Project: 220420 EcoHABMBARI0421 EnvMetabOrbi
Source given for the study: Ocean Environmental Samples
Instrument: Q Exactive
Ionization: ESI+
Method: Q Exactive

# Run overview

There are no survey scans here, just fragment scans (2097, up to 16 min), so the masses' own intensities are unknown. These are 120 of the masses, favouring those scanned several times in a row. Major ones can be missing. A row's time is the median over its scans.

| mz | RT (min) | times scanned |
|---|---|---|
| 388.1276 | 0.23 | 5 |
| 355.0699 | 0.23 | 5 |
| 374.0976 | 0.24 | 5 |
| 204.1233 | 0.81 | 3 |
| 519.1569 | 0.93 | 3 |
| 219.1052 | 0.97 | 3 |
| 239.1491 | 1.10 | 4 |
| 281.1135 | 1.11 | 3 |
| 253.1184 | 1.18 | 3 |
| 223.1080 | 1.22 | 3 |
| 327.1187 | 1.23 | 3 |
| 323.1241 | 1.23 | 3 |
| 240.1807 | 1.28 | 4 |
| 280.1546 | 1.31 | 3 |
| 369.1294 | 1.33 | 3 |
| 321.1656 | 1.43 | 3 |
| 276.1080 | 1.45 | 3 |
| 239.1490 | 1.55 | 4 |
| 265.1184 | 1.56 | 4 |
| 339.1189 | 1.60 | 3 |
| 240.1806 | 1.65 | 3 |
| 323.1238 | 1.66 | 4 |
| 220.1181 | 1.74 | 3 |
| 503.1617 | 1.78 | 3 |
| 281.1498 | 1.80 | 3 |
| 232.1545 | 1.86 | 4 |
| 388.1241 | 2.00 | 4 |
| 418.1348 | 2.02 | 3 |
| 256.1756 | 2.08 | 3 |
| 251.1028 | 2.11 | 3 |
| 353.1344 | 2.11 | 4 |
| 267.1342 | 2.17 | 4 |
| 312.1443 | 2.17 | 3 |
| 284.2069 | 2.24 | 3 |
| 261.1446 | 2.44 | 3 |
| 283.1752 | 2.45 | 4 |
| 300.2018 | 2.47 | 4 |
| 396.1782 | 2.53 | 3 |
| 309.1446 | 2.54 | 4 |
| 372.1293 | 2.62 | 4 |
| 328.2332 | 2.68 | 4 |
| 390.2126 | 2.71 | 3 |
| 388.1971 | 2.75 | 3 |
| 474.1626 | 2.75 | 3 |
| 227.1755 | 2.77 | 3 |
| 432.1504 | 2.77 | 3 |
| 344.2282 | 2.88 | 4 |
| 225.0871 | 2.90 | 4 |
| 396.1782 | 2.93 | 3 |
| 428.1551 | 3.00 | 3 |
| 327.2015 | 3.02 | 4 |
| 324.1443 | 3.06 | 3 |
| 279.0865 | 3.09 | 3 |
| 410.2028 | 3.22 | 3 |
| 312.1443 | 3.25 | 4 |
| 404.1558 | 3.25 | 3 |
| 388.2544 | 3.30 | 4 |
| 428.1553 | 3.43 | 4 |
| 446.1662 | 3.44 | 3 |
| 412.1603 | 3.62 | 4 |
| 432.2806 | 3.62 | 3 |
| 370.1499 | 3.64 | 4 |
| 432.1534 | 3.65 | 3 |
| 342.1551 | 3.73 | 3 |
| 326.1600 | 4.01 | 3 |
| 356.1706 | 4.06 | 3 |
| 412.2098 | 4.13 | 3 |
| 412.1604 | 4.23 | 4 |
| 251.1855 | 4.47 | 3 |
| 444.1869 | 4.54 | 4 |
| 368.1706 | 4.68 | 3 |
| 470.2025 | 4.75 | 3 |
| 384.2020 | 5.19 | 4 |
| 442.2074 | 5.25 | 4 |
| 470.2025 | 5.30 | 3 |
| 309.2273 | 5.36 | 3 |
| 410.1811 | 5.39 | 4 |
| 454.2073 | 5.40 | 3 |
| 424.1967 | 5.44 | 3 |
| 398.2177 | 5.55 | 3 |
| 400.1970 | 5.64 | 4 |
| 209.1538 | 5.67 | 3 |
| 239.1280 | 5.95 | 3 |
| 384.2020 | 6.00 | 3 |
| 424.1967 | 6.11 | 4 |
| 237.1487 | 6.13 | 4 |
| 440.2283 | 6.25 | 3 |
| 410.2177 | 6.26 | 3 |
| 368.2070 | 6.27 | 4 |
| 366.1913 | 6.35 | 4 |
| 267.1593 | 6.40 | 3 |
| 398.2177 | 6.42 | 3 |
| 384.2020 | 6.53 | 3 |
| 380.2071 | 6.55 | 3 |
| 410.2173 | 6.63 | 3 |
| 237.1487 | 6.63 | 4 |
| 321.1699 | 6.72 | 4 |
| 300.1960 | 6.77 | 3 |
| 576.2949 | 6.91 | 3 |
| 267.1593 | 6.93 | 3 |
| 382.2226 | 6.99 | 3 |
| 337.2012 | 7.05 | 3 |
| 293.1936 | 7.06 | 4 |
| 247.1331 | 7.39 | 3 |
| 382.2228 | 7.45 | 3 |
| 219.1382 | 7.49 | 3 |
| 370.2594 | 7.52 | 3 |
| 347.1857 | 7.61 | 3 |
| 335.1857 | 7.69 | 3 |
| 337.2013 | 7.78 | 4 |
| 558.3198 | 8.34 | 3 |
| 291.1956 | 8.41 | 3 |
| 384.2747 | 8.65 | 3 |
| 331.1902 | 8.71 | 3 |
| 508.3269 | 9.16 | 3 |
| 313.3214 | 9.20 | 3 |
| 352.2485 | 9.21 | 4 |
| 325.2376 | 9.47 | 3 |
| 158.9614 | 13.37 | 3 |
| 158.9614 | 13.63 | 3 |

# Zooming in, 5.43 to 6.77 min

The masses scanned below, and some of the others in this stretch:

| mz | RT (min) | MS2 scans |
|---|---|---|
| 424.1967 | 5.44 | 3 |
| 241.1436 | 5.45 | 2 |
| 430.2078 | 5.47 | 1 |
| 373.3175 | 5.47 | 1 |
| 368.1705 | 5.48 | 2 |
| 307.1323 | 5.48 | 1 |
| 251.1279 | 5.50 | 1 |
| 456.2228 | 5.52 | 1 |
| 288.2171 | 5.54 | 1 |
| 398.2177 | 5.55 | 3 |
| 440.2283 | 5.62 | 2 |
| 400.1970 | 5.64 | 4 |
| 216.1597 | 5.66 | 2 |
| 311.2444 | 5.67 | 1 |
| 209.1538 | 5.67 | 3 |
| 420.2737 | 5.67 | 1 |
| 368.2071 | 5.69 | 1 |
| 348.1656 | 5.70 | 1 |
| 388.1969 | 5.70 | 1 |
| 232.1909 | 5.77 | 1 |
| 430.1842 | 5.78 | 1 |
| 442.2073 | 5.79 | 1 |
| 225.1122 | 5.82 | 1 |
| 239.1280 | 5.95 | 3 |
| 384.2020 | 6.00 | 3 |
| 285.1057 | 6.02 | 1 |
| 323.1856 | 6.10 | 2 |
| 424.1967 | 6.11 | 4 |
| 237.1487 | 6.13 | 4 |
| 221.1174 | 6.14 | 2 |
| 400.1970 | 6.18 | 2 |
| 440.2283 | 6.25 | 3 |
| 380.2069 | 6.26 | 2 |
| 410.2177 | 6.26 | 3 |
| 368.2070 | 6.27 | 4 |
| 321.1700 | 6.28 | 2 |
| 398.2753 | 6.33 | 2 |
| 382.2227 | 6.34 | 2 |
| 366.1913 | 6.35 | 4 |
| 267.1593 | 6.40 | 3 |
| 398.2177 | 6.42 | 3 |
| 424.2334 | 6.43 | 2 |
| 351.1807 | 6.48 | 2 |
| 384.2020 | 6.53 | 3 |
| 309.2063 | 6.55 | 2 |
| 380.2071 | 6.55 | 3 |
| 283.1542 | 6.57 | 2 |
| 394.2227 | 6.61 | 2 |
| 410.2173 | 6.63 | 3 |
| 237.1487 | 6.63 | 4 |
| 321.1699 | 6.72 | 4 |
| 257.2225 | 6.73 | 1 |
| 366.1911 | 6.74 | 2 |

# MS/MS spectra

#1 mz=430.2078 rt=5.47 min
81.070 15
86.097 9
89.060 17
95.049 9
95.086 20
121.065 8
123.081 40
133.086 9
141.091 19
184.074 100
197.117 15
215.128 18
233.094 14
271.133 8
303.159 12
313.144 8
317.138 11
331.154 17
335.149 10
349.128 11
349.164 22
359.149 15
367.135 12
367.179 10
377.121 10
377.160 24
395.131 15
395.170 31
Formula candidates: C20H32NO9+ 0.79. Assuming C20H32NO9+: assigned product ions: 395.170 C20H27O8+, 377.160 C20H25O7+, 359.149 C20H23O6+, 349.164 C19H25O6+, 349.128 C18H21O7+, 335.149 C18H23O6+, 331.154 C19H23O5+, 317.138 C18H21O5+, 313.144 C19H21O4+, 303.159 C18H23O4+, 271.133 C17H19O3+, 215.128 C11H19O4+, 197.117 C11H17O3+, 141.091 C8H13O2+, 133.086 C6H13O3+, 123.081 C8H11O+, 121.065 C8H9O+, 95.086 C7H11+, 95.049 C6H7O+, 89.060 C4H9O2+, 81.070 C6H9+. Precursor loses H2O + NH3 to 395.170.

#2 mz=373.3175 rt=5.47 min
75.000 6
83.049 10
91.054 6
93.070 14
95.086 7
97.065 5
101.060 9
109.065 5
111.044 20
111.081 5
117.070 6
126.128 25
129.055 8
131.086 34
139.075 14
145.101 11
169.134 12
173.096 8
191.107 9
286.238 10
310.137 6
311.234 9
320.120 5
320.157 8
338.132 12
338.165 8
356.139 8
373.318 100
Formula candidates: C19H41N4O3+ 0.25. Low-mass fragments fit 169.134 C9H17N2O+, 145.101 C11H13+, 131.086 C10H11+, 129.055 C6H9O3+, 126.128 C8H16N+, 117.070 C9H9+, 111.081 C7H11O+, 111.044 C6H7O2+, 109.065 C7H9O+, 101.060 C5H9O2+, 97.065 C6H9O+, 95.086 C7H11+, 93.070 C7H9+, 91.054 C7H7+, 83.049 C5H7O+.

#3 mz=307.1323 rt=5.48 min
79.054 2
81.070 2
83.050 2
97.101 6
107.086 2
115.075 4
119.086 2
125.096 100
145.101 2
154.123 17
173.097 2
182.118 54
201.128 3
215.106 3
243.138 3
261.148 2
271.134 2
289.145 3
C12H23N2O5S+; most likely C12H22N2O5S as [M+H]+. No structure assigned. Estimated probability 0.95. Likely class: Carboxylic acids and derivatives.
Peaks:
  97.101: C7H13+
  125.096: C8H13O+
  154.123: C9H16NO+
  182.118: C10H16NO2+
Chance of each structure for C12H22N2O5S [M+H]+:
  0.18 CCCCCC=CC(=O)NCC(=O)NCCS(=O)(=O)O (in silico)
  0.82 something else

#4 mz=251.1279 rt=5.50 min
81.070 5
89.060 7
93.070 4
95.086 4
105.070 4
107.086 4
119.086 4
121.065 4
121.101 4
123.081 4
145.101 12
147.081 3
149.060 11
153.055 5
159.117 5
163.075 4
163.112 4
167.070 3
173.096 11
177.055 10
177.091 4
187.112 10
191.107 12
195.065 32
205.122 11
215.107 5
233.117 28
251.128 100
C14H19O4+; most likely C14H18O4 as [M+H]+. No structure assigned. Estimated probability 0.93.
Peaks:
  81.070: C6H9+
  93.070: C7H9+
  95.086: C7H11+
  105.070: C8H9+
  107.086: C8H11+
  119.086: C9H11+
  121.065: C8H9O+
  121.101: C9H13+
  123.081: C8H11O+
  145.101: C11H13+
  147.081: C10H11O+
  149.060: C9H9O2+
  153.055: C8H9O3+ (C6H10O lost)
  159.117: C12H15+ (C2H4O4 lost)
  163.075: C10H11O2+ (C4H8O2 lost)
  163.112: C11H15O+ (C3H4O3 lost)
  167.070: C9H11O3+ (C5H8O lost)
  173.096: C12H13O+ (C2H6O3 lost)
  177.055: C10H9O3+ (C4H10O lost)
  177.091: C11H13O2+ (C3H6O2 lost)
  187.112: C13H15O+ (CH2O2 + H2O lost)
  191.107: C12H15O2+ (C2H4O2 lost)
  195.065: C10H11O4+ (C4H8 lost)
  205.122: C13H17O2+ (CH2O2 lost)
  215.107: C14H15O2+ (2 H2O lost)
  233.117: C14H17O3+ (H2O lost)
  251.128: C14H19O4+ (precursor)

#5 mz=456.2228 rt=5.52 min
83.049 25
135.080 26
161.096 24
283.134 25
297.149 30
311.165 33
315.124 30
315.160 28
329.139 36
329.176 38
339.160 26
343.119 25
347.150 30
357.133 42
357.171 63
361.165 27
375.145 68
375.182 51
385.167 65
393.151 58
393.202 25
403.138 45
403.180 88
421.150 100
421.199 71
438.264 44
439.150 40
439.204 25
C22H34NO9+; most likely C22H30O9 as [M+NH4]+. No structure assigned.

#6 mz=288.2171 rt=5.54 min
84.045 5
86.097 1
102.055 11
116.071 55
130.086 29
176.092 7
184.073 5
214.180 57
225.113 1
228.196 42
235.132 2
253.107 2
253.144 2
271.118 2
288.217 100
Ion formula C15H30NO4+; adduct and structure open. Estimated probability 1.00.
Peaks:
  84.045: C4H6NO+
  102.055: C4H8NO2+
  116.071: C5H10NO2+
  130.086: C6H12NO2+
  176.092: C7H14NO4+
  214.180: C12H24NO2+ (C3H6O2 lost)
  228.196: C13H26NO2+ (C2H4O2 lost)
  288.217: C15H30NO4+ (precursor)

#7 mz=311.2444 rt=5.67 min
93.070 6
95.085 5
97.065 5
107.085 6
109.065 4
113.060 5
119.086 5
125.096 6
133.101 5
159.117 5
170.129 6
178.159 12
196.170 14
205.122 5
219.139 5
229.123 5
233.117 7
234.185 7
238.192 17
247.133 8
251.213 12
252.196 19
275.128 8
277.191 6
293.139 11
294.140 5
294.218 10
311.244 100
Level 4: C16H30N4O2 | [M+H]+.
Peaks:
  93.070: C7H9+
  95.085: C7H11+
  97.065: C6H9O+
  107.085: C8H11+
  109.065: C7H9O+
  113.060: C6H9O2+
  119.086: C9H11+
  125.096: C8H13O+
  133.101: C10H13+
  159.117: C12H15+
  170.129: C8H16N3O+
  178.159: C12H20N+
  196.170: C12H22NO+
  234.185: C15H24NO+ (CH7N3O lost)
  238.192: C13H24N3O+ (C3H7NO lost)
  251.213: C15H27N2O+ (CH4N2O lost)
  252.196: C15H26NO2+ (CH5N3 lost)
  294.218: C16H28N3O2+ (NH3 lost)
  311.244: C16H31N4O2+ (precursor)

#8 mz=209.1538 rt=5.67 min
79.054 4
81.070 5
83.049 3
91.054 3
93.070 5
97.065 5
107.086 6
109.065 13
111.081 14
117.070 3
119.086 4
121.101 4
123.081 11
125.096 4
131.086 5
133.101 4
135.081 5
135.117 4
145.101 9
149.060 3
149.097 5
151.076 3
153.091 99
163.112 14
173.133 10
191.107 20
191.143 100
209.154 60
Ion formula C13H21O2+; adduct and structure open. Estimated probability 1.00.
Peaks:
  79.054: C6H7+
  81.070: C6H9+
  93.070: C7H9+
  97.065: C6H9O+
  107.086: C8H11+
  109.065: C7H9O+
  111.081: C7H11O+ (C6H10O lost)
  123.081: C8H11O+ (C5H10O lost)
  125.096: C8H13O+ (C5H8O lost)
  131.086: C10H11+
  135.081: C9H11O+ (C4H10O lost)
  145.101: C11H13+
  149.097: C10H13O+ (C3H8O lost)
  153.091: C9H13O2+ (C4H8 lost)
  163.112: C11H15O+ (C2H6O lost)
  173.133: C13H17+ (2 H2O lost)
  191.143: C13H19O+ (H2O lost)
  209.154: C13H21O2+ (precursor)
Chance of each structure for C13H20O2 [M+H]+:
  0.07 CC(=O)C=CC12OC1(C)CCCC2(C)C
  0.03 hydroxy-beta-ionone, CC(=O)C=CC1=C(C)CC(O)CC1(C)C
  0.90 something else

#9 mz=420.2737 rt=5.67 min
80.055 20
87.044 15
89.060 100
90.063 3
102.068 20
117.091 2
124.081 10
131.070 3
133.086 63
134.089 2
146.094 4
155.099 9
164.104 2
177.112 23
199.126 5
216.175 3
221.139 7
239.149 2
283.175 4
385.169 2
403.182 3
Formula candidates: C24H38NO5+ 0.16. Low-mass fragments fit 133.086 C6H13O3+, 89.060 C4H9O2+, 87.044 C4H7O2+.

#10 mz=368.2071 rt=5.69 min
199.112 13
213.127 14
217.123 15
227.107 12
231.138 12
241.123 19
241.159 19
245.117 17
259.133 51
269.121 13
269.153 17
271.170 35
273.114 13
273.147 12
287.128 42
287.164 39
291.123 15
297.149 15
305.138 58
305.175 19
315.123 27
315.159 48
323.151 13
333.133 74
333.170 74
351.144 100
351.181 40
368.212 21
C19H30NO6+; most likely C19H26O6 as [M+NH4]+. No structure assigned. Estimated probability 0.96.
Peaks:
  199.112: C14H15O+
  217.123: C14H17O2+
  231.138: C15H19O2+
  241.123: C16H17O2+
  241.159: C17H21O+
  259.133: C16H19O3+
  269.153: C18H21O2+
  271.170: C18H23O2+
  287.128: C17H19O4+
  287.164: C18H23O3+
  291.123: C16H19O5+
  297.149: C19H21O3+
  305.138: C17H21O5+
  305.175: C18H25O4+ (CH5NO2 lost)
  315.159: C19H23O4+ (2 H2O + NH3 lost)
  333.170: C19H25O5+ (H2O + NH3 lost)
  351.181: C19H27O6+ (NH3 lost)

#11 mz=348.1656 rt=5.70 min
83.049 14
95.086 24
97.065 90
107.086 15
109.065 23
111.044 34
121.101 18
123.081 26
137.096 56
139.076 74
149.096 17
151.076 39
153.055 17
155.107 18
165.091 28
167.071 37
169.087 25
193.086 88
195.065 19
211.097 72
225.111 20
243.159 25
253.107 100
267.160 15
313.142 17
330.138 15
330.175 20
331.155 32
C15H26NO8+; most likely C15H22O8 as [M+NH4]+. No structure assigned. Estimated probability 0.96.
Peaks:
  83.049: C5H7O+
  95.086: C7H11+
  97.065: C6H9O+
  107.086: C8H11+
  109.065: C7H9O+
  111.044: C6H7O2+
  121.101: C9H13+
  123.081: C8H11O+
  137.096: C9H13O+
  139.076: C8H11O2+
  149.096: C10H13O+
  151.076: C9H11O2+
  153.055: C8H9O3+
  155.107: C9H15O2+
  165.091: C10H13O2+
  167.071: C9H11O3+
  169.087: C9H13O3+
  211.097: C11H15O4+
  243.159: C13H23O4+
  253.107: C13H17O5+

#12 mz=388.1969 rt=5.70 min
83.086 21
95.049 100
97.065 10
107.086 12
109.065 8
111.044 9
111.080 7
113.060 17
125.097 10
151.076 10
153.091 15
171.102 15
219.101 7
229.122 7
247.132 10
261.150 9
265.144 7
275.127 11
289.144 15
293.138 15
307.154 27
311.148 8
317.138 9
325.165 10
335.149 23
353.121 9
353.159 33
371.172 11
C18H30NO8+; most likely C18H26O8 as [M+NH4]+. No structure assigned. Estimated probability 0.95.
Peaks:
  83.086: C6H11+
  95.049: C6H7O+
  97.065: C6H9O+
  107.086: C8H11+
  109.065: C7H9O+
  111.044: C6H7O2+
  111.080: C7H11O+
  113.060: C6H9O2+
  125.097: C8H13O+
  151.076: C9H11O2+
  153.091: C9H13O2+
  171.102: C9H15O3+
  229.122: C15H17O2+
  247.132: C15H19O3+
  261.150: C16H21O3+
  265.144: C15H21O4+
  275.127: C16H19O4+
  289.144: C17H21O4+
  293.138: C16H21O5+
  307.154: C17H23O5+
  311.148: C16H23O6+ (C2H7NO2 lost)
  317.138: C18H21O5+
  325.165: C17H25O6+ (CH5NO2 lost)
  335.149: C18H23O6+ (2 H2O + NH3 lost)
  353.159: C18H25O7+ (H2O + NH3 lost)

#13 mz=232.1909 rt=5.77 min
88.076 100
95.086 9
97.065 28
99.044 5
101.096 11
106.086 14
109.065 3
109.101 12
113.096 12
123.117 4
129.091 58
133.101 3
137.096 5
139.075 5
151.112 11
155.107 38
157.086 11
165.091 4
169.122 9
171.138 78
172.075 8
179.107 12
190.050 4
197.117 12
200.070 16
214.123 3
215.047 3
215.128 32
C12H26NO3+; most likely C12H25NO3 as [M+H]+. No structure assigned. Estimated probability 0.87. Likely class: Fatty Acyls.
Peaks:
  88.076: C4H10NO+
  95.086: C7H11+
  97.065: C6H9O+
  99.044: C5H7O2+
  101.096: C6H13O+
  106.086: C4H12NO2+
  109.101: C8H13+
  113.096: C7H13O+
  129.091: C7H13O2+
  137.096: C9H13O+
  151.112: C10H15O+
  155.107: C9H15O2+
  169.122: C10H17O2+
  171.138: C10H19O2+ (C2H7NO lost)
Chance of each structure for C12H25NO3 [M+H]+:
  0.42 N,N-bis(2-hydroxyethyl)octanamide, CCCCCCCC(=O)N(CCO)CCO
  0.58 something else

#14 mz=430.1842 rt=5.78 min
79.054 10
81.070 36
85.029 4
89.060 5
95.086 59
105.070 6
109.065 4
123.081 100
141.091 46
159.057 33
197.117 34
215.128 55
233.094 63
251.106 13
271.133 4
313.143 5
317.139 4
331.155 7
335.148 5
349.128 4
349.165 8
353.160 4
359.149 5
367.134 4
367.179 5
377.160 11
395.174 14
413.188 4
Best ion formula, uncertain: C21H29NNaO7+. This ion alone may not settle the call. Estimated probability 0.78.
Peaks:
  79.054: C6H7+
  81.070: C6H9+
  85.029: C4H5O2+
  89.060: C4H9O2+
  95.086: C7H11+
  105.070: C8H9+
  109.065: C7H9O+
  123.081: C8H11O+
  141.091: C8H13O2+
  197.117: C11H17O3+
  215.128: C11H19O4+
  233.094: C15H14NaO+
  313.143: C19H21O4+
  317.139: C18H21O5+
  331.155: C19H23O5+ (C2H6NNaO2 lost)
  349.165: C19H25O6+ (C2H4NNaO lost)
  353.160: C18H25O7+ (C3H4NNa lost)
  359.149: C20H23O6+
  377.160: C20H25O7+ (CH4NNa lost)

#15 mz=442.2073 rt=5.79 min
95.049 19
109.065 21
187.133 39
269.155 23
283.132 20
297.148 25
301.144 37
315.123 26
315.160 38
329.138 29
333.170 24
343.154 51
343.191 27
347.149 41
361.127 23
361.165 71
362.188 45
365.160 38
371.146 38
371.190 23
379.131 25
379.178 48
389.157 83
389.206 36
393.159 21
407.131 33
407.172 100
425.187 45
C21H32NO9+; most likely C21H28O9 as [M+NH4]+. No structure assigned. Estimated probability 0.94.
Peaks:
  95.049: C6H7O+
  109.065: C7H9O+
  187.133: C10H19O3+
  297.148: C19H21O3+
  301.144: C18H21O4+
  315.123: C18H19O5+
  315.160: C19H23O4+
  329.138: C19H21O5+
  333.170: C19H25O5+
  343.154: C20H23O5+
  347.149: C19H23O6+
  361.165: C20H25O6+
  365.160: C19H25O7+ (C2H7NO2 lost)

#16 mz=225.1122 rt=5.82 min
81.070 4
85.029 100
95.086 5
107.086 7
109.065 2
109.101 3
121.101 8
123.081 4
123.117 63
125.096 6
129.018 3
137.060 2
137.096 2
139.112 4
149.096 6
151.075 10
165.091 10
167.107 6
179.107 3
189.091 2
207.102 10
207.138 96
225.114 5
C12H17O4+; most likely C12H16O4 as [M+H]+. No structure assigned. Estimated probability 0.86.
Peaks:
  81.070: C6H9+
  85.029: C4H5O2+
  95.086: C7H11+
  107.086: C8H11+
  121.101: C9H13+
  123.081: C8H11O+
  123.117: C9H15+
  125.096: C8H13O+
  149.096: C10H13O+ (C2H4O3 lost)
  151.075: C9H11O2+ (C3H6O2 lost)
  165.091: C10H13O2+ (C2H4O2 lost)
  167.107: C10H15O2+ (C2H2O2 lost)
  207.102: C12H15O3+ (H2O lost)
  225.114: C12H17O4+ (precursor)

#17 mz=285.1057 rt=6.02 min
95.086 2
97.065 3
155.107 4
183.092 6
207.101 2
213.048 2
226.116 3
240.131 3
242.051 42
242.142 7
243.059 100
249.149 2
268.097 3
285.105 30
Best ion formula, uncertain: C16H17N2OS+. Estimated probability 0.56.
Peaks:
  183.092: C12H11N2+
  242.051: C13H10N2OS+•
  243.059: C13H11N2OS+ (C3H6 lost)
  285.105: C16H17N2OS+ (precursor)

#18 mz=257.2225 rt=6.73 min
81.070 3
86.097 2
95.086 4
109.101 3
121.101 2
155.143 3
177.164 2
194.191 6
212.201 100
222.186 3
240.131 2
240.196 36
Ion formula C14H29N2O2+; adduct and structure open. A better scan would help confirm this. Estimated probability 0.95.
Peaks:
  95.086: C7H11+
  194.191: C13H24N+ (CH5NO2 lost)
  212.201: C13H26NO+ (CH3NO lost)
  240.196: C14H26NO2+ (NH3 lost)

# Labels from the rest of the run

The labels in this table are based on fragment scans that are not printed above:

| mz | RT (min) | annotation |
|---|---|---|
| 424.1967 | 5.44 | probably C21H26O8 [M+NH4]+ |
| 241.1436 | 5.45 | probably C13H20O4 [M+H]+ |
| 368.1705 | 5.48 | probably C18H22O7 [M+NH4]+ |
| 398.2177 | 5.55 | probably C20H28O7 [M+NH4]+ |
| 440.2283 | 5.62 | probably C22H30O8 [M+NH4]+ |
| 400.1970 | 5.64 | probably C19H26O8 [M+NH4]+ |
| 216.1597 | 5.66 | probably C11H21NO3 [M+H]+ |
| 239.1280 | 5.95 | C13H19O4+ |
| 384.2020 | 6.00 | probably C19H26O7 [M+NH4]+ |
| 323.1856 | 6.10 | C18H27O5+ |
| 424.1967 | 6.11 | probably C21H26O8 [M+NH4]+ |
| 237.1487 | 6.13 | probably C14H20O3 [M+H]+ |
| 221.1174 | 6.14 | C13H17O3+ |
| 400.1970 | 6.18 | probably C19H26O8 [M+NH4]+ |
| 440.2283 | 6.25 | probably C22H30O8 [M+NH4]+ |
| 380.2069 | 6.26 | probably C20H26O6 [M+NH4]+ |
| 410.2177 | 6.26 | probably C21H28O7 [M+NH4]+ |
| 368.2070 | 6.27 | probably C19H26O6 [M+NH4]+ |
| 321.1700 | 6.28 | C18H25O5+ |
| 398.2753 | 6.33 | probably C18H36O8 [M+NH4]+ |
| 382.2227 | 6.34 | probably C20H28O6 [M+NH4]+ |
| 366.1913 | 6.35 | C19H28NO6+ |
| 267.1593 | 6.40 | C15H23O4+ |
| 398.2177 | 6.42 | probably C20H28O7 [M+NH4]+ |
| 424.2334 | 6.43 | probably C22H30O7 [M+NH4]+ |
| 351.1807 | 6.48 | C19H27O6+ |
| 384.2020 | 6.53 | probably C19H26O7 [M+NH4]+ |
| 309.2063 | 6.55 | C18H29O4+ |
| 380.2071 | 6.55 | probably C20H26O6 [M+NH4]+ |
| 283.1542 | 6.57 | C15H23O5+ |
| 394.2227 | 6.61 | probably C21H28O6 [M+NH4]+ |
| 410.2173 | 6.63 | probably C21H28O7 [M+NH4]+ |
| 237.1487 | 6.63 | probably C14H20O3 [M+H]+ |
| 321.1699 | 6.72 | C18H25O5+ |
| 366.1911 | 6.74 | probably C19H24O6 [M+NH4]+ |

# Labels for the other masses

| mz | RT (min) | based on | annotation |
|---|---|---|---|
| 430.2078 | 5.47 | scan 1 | unknown |
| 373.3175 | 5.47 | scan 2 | unknown |
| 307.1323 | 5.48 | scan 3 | probably C12H22N2O5S [M+H]+ |
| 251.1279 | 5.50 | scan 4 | probably C14H18O4 [M+H]+ |
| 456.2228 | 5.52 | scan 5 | probably C22H30O9 [M+NH4]+ |
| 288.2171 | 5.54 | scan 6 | C15H30NO4+ |
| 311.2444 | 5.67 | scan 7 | probably C16H30N4O2 [M+H]+ |
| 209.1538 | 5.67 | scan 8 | C13H21O2+ |
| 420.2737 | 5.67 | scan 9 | unknown |
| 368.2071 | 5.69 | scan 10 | probably C19H26O6 [M+NH4]+ |
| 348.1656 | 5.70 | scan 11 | probably C15H22O8 [M+NH4]+ |
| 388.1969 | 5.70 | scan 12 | probably C18H26O8 [M+NH4]+ |
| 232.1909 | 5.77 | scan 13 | probably C12H25NO3 [M+H]+ |
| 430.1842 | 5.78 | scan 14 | tentatively C21H29NNaO7+ |
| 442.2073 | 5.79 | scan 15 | probably C21H28O9 [M+NH4]+ |
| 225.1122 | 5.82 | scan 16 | probably C12H16O4 [M+H]+ |
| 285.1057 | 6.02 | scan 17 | tentatively C16H17N2OS+ |
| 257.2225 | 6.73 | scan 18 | probably C14H29N2O2+ |